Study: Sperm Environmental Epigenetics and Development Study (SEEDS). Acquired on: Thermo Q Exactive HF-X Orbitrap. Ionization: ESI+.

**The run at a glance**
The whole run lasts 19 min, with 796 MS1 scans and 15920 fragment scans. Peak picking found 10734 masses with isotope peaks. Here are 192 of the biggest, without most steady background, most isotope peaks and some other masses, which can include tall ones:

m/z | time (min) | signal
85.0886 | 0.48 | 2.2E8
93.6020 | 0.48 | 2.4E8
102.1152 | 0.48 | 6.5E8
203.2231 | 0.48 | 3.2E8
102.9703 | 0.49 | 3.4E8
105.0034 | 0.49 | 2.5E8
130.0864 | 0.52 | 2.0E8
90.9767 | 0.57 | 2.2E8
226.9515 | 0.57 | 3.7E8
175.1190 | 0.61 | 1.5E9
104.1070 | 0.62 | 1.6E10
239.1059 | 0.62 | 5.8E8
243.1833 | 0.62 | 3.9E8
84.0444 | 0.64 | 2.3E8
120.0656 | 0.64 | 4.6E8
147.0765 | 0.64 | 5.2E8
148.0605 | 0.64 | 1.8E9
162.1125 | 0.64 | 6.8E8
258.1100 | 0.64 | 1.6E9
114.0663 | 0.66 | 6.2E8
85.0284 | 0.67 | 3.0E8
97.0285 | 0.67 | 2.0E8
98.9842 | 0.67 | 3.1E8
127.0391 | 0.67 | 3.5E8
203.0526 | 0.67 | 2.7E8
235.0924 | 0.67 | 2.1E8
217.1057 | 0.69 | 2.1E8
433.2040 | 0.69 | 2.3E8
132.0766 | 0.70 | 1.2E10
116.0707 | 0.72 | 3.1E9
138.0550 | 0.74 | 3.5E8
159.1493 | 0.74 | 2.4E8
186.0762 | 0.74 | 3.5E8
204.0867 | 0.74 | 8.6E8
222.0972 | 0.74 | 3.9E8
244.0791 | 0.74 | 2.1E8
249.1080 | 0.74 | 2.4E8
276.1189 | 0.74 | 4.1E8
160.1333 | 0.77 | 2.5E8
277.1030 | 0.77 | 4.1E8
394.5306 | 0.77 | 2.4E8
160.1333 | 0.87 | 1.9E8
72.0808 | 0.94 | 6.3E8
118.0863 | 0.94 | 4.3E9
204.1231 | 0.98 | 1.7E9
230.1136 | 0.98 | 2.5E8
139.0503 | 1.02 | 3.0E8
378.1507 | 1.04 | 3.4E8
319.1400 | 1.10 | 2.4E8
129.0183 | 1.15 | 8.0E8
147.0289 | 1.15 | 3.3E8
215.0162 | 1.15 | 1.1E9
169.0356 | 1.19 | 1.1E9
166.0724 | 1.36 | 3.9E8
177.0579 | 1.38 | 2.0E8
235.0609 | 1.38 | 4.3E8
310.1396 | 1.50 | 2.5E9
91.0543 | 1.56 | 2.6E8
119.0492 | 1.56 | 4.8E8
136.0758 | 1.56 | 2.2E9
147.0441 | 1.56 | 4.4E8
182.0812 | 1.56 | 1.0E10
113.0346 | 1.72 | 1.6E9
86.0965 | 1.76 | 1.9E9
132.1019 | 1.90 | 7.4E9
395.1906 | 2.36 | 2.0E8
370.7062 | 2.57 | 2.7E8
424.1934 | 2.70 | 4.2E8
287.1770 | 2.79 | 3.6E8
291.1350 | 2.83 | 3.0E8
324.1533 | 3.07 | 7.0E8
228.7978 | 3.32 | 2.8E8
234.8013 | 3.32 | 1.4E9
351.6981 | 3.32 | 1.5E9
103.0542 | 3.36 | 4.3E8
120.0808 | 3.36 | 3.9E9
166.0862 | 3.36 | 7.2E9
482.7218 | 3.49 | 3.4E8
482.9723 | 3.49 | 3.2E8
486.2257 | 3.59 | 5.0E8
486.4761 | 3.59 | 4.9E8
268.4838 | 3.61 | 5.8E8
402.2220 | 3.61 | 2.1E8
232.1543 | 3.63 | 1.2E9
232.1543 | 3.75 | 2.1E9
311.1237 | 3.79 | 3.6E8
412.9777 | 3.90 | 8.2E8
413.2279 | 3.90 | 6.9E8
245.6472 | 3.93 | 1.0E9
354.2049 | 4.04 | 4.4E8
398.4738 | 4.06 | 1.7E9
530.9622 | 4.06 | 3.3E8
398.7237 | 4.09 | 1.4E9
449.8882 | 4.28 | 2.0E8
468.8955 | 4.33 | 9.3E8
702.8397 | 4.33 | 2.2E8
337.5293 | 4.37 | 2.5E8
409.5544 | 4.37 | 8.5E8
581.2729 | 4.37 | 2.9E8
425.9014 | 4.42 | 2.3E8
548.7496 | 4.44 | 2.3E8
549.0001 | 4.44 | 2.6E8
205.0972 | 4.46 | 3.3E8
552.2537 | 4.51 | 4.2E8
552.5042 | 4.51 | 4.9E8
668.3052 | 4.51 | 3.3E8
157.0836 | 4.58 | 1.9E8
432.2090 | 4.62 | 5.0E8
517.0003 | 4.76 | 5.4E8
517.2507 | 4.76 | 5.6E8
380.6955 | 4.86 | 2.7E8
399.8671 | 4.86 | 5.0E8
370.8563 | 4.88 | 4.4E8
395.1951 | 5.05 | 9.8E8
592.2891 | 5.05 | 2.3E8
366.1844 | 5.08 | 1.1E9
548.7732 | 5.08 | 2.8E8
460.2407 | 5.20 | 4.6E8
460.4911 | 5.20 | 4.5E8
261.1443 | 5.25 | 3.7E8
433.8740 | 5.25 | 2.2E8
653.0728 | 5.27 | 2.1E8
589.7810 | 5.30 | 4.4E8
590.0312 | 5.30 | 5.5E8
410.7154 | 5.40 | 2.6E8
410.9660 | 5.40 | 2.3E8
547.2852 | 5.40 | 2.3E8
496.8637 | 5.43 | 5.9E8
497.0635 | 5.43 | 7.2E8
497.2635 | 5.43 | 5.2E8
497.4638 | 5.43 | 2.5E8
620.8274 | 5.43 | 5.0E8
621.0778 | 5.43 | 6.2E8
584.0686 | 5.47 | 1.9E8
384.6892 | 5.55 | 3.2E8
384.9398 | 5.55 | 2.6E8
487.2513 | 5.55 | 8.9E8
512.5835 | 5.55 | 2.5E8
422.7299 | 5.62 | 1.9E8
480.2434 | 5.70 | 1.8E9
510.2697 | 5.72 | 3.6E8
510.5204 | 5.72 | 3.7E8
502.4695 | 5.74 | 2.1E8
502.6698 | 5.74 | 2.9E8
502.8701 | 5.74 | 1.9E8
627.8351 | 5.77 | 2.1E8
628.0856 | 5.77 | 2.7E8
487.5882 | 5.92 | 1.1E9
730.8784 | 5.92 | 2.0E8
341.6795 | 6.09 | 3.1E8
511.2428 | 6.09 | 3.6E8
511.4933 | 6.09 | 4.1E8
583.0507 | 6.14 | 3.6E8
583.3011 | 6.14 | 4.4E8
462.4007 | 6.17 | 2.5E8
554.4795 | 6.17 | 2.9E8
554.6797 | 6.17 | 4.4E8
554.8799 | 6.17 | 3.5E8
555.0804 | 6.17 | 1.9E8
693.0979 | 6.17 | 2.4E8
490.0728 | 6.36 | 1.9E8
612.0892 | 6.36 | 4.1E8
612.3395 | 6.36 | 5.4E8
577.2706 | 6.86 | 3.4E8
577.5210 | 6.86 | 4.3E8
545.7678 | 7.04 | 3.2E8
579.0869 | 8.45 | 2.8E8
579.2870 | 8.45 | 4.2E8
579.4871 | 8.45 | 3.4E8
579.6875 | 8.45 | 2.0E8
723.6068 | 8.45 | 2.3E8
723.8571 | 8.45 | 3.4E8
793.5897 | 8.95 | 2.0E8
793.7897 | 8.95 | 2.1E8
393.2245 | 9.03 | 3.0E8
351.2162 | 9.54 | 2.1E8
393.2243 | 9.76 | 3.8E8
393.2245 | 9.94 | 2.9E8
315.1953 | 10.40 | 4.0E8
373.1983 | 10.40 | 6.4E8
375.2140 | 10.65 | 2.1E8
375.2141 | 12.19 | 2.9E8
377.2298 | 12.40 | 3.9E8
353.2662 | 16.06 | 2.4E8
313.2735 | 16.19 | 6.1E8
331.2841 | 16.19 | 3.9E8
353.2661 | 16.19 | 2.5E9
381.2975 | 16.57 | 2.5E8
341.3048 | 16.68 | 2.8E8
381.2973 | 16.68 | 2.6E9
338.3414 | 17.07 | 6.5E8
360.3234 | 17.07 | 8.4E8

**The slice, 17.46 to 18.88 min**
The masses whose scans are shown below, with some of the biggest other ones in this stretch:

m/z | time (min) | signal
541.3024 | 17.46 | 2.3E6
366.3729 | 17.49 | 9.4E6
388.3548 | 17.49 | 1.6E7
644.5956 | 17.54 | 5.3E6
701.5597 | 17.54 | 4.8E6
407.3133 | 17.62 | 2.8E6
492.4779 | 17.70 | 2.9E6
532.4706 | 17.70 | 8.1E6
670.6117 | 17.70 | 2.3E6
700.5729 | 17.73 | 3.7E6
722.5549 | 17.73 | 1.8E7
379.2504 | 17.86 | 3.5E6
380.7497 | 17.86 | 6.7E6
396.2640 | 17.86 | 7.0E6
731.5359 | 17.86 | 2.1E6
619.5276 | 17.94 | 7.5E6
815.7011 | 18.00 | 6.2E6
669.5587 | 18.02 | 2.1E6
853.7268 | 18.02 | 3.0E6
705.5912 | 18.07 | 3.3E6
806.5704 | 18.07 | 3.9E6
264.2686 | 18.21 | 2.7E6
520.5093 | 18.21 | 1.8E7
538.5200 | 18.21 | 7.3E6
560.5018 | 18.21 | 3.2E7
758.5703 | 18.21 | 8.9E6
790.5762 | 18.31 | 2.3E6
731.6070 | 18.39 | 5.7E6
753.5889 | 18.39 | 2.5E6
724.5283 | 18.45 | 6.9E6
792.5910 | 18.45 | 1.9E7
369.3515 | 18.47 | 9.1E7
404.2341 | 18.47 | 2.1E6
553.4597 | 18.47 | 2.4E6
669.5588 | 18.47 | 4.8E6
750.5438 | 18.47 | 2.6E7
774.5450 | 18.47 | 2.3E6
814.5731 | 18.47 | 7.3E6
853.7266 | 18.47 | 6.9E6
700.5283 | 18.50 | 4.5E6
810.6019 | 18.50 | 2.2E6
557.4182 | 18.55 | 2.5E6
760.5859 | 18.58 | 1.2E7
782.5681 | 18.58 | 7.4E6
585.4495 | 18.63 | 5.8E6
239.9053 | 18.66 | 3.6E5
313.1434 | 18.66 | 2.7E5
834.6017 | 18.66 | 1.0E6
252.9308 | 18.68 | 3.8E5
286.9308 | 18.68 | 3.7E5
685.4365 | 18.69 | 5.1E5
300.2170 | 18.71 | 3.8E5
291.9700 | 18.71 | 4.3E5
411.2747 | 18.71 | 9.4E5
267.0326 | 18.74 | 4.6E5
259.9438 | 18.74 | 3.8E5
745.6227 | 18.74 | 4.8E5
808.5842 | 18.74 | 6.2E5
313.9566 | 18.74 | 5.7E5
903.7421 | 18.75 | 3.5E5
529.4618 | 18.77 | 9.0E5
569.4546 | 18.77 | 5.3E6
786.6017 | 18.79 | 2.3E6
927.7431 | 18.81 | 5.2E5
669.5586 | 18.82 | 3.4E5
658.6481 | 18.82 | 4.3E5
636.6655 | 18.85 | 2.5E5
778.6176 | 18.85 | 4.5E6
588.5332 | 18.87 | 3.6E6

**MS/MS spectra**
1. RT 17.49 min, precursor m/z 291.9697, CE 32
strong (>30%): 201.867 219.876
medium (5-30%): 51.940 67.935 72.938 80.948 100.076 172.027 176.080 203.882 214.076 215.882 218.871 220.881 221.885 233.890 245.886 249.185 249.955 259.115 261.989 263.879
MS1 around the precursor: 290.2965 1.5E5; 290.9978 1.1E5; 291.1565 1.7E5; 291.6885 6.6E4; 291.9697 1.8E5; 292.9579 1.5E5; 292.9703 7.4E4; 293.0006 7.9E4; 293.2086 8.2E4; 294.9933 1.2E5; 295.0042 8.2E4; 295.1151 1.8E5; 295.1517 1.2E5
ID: Reads as inorganic or metal-containing ion. Confidence 0.80.

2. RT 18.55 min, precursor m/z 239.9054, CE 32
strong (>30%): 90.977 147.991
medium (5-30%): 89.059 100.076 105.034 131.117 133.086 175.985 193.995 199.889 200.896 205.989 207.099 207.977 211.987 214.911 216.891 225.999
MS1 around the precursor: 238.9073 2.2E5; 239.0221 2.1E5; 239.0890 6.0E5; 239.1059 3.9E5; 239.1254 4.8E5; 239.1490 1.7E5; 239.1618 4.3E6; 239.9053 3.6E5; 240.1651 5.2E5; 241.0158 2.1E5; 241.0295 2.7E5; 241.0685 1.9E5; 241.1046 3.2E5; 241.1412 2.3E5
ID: Formula: undetermined. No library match. The spectrum may be mixed.

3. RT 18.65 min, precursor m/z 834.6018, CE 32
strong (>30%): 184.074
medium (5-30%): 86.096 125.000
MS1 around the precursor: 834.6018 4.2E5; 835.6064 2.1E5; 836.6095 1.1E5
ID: Fragments are those of a phosphatidylcholine. Mass fits PC 40:6, C48H84NO8P, as [M+H]+.
Assigned peaks:
m/z 184.074 C5H15NO4P+
m/z 125.000 C2H6O4P+
m/z 86.096 C5H12N+

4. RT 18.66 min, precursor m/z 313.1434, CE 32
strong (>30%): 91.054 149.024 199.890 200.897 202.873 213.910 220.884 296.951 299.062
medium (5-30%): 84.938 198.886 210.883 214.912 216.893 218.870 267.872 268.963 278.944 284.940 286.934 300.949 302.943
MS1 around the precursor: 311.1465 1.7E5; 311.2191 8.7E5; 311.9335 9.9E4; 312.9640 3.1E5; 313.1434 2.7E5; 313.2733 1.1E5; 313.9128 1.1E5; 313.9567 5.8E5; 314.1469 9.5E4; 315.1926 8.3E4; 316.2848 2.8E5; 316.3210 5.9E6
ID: By mass alone: 91.054 C7H7+. Formula: undetermined. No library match. The spectrum may be mixed.

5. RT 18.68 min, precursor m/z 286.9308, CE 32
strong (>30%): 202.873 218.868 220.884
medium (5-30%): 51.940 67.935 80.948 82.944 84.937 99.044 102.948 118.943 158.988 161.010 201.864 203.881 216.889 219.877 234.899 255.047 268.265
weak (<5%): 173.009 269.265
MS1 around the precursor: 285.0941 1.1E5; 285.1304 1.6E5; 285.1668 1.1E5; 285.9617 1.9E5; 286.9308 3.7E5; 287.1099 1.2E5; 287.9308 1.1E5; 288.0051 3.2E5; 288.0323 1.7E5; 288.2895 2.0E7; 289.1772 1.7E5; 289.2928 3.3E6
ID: Reads as inorganic or metal-containing ion. Confidence 0.80.

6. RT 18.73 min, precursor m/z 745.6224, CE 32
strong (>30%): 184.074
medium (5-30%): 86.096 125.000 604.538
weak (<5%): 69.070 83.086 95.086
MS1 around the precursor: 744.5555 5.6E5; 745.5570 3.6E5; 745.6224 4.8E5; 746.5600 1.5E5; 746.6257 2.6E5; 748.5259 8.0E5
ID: sphingomyelin; SM 37:1;O2; C42H85N2O6P; [M+H]+.
Assigned peaks:
m/z 184.074 C5H15NO4P+
m/z 125.000 C2H6O4P+
m/z 86.096 C5H12N+

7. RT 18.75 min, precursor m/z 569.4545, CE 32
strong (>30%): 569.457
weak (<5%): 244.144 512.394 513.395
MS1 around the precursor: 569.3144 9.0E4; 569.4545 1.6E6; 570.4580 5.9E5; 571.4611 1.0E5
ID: Composition C35H62NaO4+; not identified further. Another ion of the same compound would help confirm this. Confidence 0.97.
Assigned peaks:
m/z 569.457 C35H62NaO4+ precursor
m/z 244.144 C14H21NaO2+•

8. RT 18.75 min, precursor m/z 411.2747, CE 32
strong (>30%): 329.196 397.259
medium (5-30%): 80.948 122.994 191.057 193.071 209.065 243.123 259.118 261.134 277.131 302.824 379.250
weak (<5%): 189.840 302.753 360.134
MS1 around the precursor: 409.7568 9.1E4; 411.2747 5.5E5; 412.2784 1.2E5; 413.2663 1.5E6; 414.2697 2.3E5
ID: Precursor loses CH4O to 379.250. Candidate ion formulas, none certain: C23H39O6+, score 0.63. If right, neutral C23H38O6, [M+H]+. If C23H39O6+: peaks explained: 397.259 C22H37O6+, 379.250 C22H35O5+, 329.196 C17H29O6+, 261.134 C12H21O6+, 259.118 C12H19O6+, 243.123 C12H19O5+, 193.071 C7H13O6+. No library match.

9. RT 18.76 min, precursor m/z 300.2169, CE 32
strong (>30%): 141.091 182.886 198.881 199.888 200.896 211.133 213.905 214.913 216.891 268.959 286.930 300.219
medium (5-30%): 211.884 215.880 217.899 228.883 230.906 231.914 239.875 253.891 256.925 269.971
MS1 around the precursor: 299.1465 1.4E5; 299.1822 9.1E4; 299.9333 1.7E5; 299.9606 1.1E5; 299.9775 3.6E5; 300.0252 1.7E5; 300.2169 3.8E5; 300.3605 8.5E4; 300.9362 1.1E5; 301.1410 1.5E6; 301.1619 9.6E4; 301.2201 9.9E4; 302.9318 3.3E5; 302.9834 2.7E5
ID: By mass alone: 141.091 C8H13O2+. Formula: undetermined. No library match. The spectrum may be mixed.

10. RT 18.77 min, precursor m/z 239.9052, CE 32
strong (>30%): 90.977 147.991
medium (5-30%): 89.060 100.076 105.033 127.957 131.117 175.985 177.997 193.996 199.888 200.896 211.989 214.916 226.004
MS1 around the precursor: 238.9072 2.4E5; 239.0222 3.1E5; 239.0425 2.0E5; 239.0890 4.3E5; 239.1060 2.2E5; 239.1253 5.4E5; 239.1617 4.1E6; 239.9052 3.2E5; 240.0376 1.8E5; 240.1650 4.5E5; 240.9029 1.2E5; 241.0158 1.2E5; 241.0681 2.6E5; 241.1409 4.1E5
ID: Formula: undetermined. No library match. The spectrum may be mixed.

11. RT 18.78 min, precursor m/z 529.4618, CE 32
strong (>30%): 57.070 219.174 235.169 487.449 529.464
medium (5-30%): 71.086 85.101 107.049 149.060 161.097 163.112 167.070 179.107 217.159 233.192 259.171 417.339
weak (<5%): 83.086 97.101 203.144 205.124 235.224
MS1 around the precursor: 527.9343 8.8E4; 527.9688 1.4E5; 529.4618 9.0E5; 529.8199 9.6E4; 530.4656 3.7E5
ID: Best ion formula, uncertain: C35H61O3+. Confidence 0.69.
Assigned peaks:
m/z 529.464 C35H61O3+ precursor
m/z 235.169 C15H23O2+
m/z 219.174 C15H23O+
m/z 217.159 C15H21O+
m/z 179.107 C11H15O2+
m/z 167.070 C9H11O3+
m/z 163.112 C11H15O+
m/z 149.060 C9H9O2+
m/z 107.049 C7H7O+
m/z 97.101 C7H13+
m/z 85.101 C6H13+
m/z 71.086 C5H11+
m/z 57.070 C4H9+

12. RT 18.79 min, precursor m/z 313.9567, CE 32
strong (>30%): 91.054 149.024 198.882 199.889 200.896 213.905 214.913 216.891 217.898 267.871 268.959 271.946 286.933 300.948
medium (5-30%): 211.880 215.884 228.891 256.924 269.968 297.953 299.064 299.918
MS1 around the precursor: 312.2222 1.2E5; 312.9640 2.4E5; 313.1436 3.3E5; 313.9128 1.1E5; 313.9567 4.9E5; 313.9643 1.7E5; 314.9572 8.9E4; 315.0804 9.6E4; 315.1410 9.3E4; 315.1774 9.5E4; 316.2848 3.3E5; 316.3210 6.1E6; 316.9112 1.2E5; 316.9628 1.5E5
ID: Reads as inorganic or metal-containing ion. Confidence 0.80.

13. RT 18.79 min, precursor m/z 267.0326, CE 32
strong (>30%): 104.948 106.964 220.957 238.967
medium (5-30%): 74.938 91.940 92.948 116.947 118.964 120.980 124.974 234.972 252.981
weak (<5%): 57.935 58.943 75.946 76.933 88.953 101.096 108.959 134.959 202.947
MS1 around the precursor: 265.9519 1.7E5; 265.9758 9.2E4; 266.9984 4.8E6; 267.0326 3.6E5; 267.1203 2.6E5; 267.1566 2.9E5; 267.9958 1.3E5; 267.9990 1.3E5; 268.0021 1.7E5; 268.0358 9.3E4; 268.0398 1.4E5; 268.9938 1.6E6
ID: Reads as inorganic or metal-containing ion. Confidence 0.80. The spectrum may be mixed.

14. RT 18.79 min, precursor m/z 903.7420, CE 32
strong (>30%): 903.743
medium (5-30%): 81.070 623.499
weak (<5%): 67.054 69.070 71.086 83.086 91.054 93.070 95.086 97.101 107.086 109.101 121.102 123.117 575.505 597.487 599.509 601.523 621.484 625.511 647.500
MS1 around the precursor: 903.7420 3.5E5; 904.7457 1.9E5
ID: By mass alone: 123.117 C9H15+, 121.102 C9H13+, 109.101 C8H13+, 107.086 C8H11+, 97.101 C7H13+, 95.086 C7H11+, 93.070 C7H9+, 91.054 C7H7+, 83.086 C6H11+, 81.070 C6H9+, 71.086 C5H11+, 69.070 C5H9+, 67.054 C5H7+. Formula: undetermined. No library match.

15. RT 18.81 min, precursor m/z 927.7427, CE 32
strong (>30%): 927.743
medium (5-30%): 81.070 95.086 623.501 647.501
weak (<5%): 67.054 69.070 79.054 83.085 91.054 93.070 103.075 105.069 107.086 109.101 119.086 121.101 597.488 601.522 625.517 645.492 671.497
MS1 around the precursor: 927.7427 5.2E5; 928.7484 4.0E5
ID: Likely formula C59H100O6 ([M+Na]+, ion C59H100NaO6+). Confidence 0.91. Class: Glycerolipids.
Assigned peaks:
m/z 927.743 C59H100NaO6+ precursor
m/z 647.501 C41H68NaO4+
m/z 623.501 C39H68NaO4+
m/z 121.101 C9H13+
m/z 119.086 C9H11+
m/z 109.101 C8H13+
m/z 107.086 C8H11+
m/z 105.069 C8H9+
m/z 103.075 C5H11O2+
m/z 95.086 C7H11+
m/z 93.070 C7H9+
m/z 91.054 C7H7+
m/z 83.085 C6H11+
m/z 81.070 C6H9+
m/z 79.054 C6H7+
m/z 69.070 C5H9+
m/z 67.054 C5H7+

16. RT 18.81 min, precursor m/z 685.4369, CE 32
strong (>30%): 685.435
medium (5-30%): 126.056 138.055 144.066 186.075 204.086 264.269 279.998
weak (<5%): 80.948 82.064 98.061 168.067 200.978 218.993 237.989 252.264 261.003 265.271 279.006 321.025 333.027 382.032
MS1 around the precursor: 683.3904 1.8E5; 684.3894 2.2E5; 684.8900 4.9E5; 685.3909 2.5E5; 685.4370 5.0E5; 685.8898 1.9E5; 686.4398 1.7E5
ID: By mass alone: 144.066 C6H10NO3+, 138.055 C7H8NO2+, 126.056 C6H8NO2+. Formula: undetermined. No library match. The spectrum may be mixed.

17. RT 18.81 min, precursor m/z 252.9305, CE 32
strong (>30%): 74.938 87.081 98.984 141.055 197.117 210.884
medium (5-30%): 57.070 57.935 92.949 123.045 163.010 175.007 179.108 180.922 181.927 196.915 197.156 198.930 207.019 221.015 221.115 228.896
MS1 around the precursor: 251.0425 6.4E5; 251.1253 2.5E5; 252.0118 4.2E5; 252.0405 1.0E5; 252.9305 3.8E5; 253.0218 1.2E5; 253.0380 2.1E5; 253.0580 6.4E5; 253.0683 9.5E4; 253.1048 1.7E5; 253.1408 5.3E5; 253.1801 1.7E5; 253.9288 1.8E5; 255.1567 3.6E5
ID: Precursor loses C3H6 to 210.884. Formula: undetermined. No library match. The spectrum may be mixed.

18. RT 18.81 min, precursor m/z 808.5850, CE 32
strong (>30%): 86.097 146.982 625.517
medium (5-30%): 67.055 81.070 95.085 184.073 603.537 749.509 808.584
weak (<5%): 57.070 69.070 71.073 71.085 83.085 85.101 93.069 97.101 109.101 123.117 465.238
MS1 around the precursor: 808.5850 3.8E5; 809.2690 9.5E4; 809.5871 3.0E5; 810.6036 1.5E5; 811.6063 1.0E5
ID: Likely formula C44H84NO8P ([M+Na]+, ion C44H84NNaO8P+). Confidence 0.72. Class: Glycerophospholipids.
Assigned peaks:
m/z 808.584 C44H84NNaO8P+ precursor
m/z 749.509 C41H75NaO8P+ (loss of C3H9N)
m/z 603.537 C39H71O4+
m/z 146.982 C2H5NaO4P+
m/z 109.101 C8H13+
m/z 95.085 C7H11+
m/z 86.097 C5H12N+
m/z 81.070 C6H9+
m/z 67.055 C5H7+

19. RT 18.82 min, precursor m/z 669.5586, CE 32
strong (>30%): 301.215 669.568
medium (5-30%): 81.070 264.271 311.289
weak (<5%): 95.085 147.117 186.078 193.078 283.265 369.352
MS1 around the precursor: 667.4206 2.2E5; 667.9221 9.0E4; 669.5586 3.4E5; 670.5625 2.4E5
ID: By mass alone: 147.117 C11H15+, 95.085 C7H11+, 81.070 C6H9+. Formula: undetermined. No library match.

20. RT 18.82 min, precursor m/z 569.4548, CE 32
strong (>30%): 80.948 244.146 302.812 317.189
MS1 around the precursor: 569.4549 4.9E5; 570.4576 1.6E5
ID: Best ion formula, uncertain: C35H62NaO4+. Another ion of the same compound would help confirm this.

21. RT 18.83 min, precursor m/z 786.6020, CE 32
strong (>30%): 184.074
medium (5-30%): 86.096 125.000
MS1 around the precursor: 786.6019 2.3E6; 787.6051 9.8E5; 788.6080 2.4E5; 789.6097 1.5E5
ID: Composition C44H85NO8P+; not identified further. Confidence 1.00.
Assigned peaks:
m/z 184.074 C5H15NO4P+
m/z 125.000 C2H6O4P+
m/z 86.096 C5H12N+

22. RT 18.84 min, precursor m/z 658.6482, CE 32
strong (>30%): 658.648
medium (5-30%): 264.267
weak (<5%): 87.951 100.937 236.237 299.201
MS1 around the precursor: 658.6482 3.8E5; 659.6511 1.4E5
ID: Tentatively N-[(2S,3R)-3-hydroxyoctadecan-2-yl]tetracosanamide, CCCCCCCCCCCCCCCCCCCCCCCC(=O)NC(C)C(O)CCCCCCCCCCCCCCC or a related isomer (C42H85NO2, [M+Na]+). Another ion of the same compound would help confirm this. Confidence 0.53.
Assigned peaks:
m/z 658.648 C42H85NNaO2+ precursor
m/z 264.267 C16H35NNa+
m/z 236.237 C16H30N+

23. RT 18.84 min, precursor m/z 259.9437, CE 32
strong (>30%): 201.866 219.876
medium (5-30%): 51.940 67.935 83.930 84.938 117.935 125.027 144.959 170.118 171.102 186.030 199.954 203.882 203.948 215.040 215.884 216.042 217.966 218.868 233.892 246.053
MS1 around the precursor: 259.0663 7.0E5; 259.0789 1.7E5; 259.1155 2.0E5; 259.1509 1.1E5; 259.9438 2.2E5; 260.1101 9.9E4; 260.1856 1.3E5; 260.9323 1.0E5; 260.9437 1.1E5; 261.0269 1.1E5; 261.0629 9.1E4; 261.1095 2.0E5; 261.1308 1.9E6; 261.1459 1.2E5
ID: Reads as inorganic or metal-containing ion. Confidence 0.80. The spectrum may be mixed.

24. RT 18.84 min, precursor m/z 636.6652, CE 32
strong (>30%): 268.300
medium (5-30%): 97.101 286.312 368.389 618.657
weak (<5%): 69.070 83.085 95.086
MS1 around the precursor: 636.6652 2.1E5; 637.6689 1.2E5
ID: Appears at about the same time as scan 22, and together they fit one molecule, C42H85NO2, as [M+Na]+ there and [M+H]+ here. Tentatively N-[(2S,3R)-3-hydroxyoctadecan-2-yl]tetracosanamide, CCCCCCCCCCCCCCCCCCCCCCCC(=O)NC(C)C(O)CCCCCCCCCCCCCCC or a related isomer (C42H85NO2, [M+H]+). Confidence 0.58.
Assigned peaks:
m/z 618.657 C42H84NO+ (loss of H2O)
m/z 368.389 C24H50NO+
m/z 268.300 C18H38N+
m/z 97.101 C7H13+
m/z 69.070 C5H9+

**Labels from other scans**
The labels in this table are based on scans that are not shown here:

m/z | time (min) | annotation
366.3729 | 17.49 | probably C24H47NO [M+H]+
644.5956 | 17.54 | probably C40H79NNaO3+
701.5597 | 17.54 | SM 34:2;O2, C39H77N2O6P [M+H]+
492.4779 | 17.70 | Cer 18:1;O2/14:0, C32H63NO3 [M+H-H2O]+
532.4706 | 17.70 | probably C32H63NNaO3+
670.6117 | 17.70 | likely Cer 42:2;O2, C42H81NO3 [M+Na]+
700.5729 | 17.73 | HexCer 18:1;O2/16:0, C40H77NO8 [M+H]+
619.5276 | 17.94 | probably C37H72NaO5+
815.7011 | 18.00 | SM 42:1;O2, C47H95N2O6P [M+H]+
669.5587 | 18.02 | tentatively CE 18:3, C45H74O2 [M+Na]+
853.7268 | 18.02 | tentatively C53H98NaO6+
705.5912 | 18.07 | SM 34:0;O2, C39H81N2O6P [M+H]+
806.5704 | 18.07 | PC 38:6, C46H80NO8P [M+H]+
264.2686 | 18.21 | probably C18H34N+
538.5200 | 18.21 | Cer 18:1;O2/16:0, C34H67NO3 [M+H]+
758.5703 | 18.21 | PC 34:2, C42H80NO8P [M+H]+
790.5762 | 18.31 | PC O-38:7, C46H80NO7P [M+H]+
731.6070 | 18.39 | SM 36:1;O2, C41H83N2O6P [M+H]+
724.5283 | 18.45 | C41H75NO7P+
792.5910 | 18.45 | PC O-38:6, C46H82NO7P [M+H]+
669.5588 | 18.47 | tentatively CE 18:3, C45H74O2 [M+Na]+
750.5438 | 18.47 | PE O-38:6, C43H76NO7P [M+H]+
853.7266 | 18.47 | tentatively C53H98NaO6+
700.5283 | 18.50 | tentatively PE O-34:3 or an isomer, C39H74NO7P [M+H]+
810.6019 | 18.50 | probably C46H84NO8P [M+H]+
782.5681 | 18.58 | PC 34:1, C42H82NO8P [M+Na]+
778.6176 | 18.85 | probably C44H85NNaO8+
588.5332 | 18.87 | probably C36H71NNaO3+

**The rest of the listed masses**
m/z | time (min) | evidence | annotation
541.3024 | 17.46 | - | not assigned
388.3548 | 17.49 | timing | probably [M+Na]+ of the molecule that gives 366.3729 (C24H47NO)
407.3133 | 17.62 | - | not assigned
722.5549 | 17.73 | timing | probably [M+Na]+ of the molecule that gives 700.5729 (HexCer 18:1;O2/16:0)
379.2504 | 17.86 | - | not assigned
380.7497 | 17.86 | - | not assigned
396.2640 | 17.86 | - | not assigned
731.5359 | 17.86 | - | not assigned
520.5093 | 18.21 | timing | probably [M+H-H2O]+ of the molecule that gives 538.5200 (Cer 18:1;O2/16:0)
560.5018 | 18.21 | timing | probably [M+Na]+ of the molecule that gives 538.5200 (Cer 18:1;O2/16:0)
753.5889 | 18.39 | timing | probably [M+Na]+ of the molecule that gives 731.6070 (SM 36:1;O2)
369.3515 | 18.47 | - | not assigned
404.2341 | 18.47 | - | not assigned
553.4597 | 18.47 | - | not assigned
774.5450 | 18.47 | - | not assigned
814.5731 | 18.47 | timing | probably [M+Na]+ of the molecule that gives 792.5910 (PC O-38:6)
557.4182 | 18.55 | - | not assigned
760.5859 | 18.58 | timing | probably [M+H]+ of the molecule that gives 782.5681 (PC 34:1)
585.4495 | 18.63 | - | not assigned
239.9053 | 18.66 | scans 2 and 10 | not assigned
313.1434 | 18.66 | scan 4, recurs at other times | not assigned (perhaps background, or a peak's tail)
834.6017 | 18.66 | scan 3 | PC 40:6, C48H84NO8P [M+H]+
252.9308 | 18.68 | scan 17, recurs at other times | not assigned (perhaps background, or a peak's tail)
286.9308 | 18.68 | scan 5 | probably an inorganic or metal-containing ion
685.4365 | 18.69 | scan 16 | not assigned
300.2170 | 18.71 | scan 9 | not assigned
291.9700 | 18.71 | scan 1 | probably an inorganic or metal-containing ion
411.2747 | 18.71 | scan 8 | not assigned
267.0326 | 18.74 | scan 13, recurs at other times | probably an inorganic or metal-containing ion (perhaps background, or a peak's tail)
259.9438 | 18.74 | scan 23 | probably an inorganic or metal-containing ion
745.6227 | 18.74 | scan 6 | SM 37:1;O2, C42H85N2O6P [M+H]+
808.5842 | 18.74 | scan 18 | probably C44H84NO8P [M+Na]+
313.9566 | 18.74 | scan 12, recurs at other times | probably an inorganic or metal-containing ion (perhaps background, or a peak's tail)
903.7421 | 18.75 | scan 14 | not assigned
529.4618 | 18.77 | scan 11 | tentatively C35H61O3+
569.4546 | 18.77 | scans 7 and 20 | probably C35H62NaO4+
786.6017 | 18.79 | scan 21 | C44H85NO8P+
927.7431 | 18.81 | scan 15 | probably C59H100O6 [M+Na]+
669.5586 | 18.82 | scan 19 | not assigned
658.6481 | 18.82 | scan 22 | tentatively N-[(2S,3R)-3-hydroxyoctadecan-2-yl]tetracosanamide or an isomer, C42H85NO2 [M+Na]+
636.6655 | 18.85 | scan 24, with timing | probably [M+H]+ of the molecule that gives 658.6481 (C42H85NO2)

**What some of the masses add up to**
- At 17.49 min, 2 masses probably come from one molecule, C24H47NO: 366.3729 [M+H]+ and 388.3548 [M+Na]+.
- At 17.73 min, 2 masses probably come from one molecule, HexCer 18:1;O2/16:0 (C40H77NO8): 700.5729 [M+H]+ and 722.5549 [M+Na]+.
- At 18.21 min, 3 masses probably come from one molecule, Cer 18:1;O2/16:0 (C34H67NO3): 538.5200 [M+H]+, 560.5018 [M+Na]+ and 520.5093 [M+H-H2O]+.
- At 18.39 min, 2 masses probably come from one molecule, SM 36:1;O2 (C41H83N2O6P): 731.6070 [M+H]+ and 753.5889 [M+Na]+.
- At 18.45 min, 2 masses probably come from one molecule, PC O-38:6 (C46H82NO7P): 792.5910 [M+H]+ and 814.5731 [M+Na]+.
- At 18.58 min, 2 masses probably come from one molecule, PC 34:1 (C42H82NO8P): 782.5681 [M+Na]+ and 760.5859 [M+H]+.
- At 18.82 min, 2 masses probably come from one molecule, tentatively N-[(2S,3R)-3-hydroxyoctadecan-2-yl]tetracosanamide or an isomer (C42H85NO2): 658.6481 [M+Na]+ and 636.6655 [M+H]+.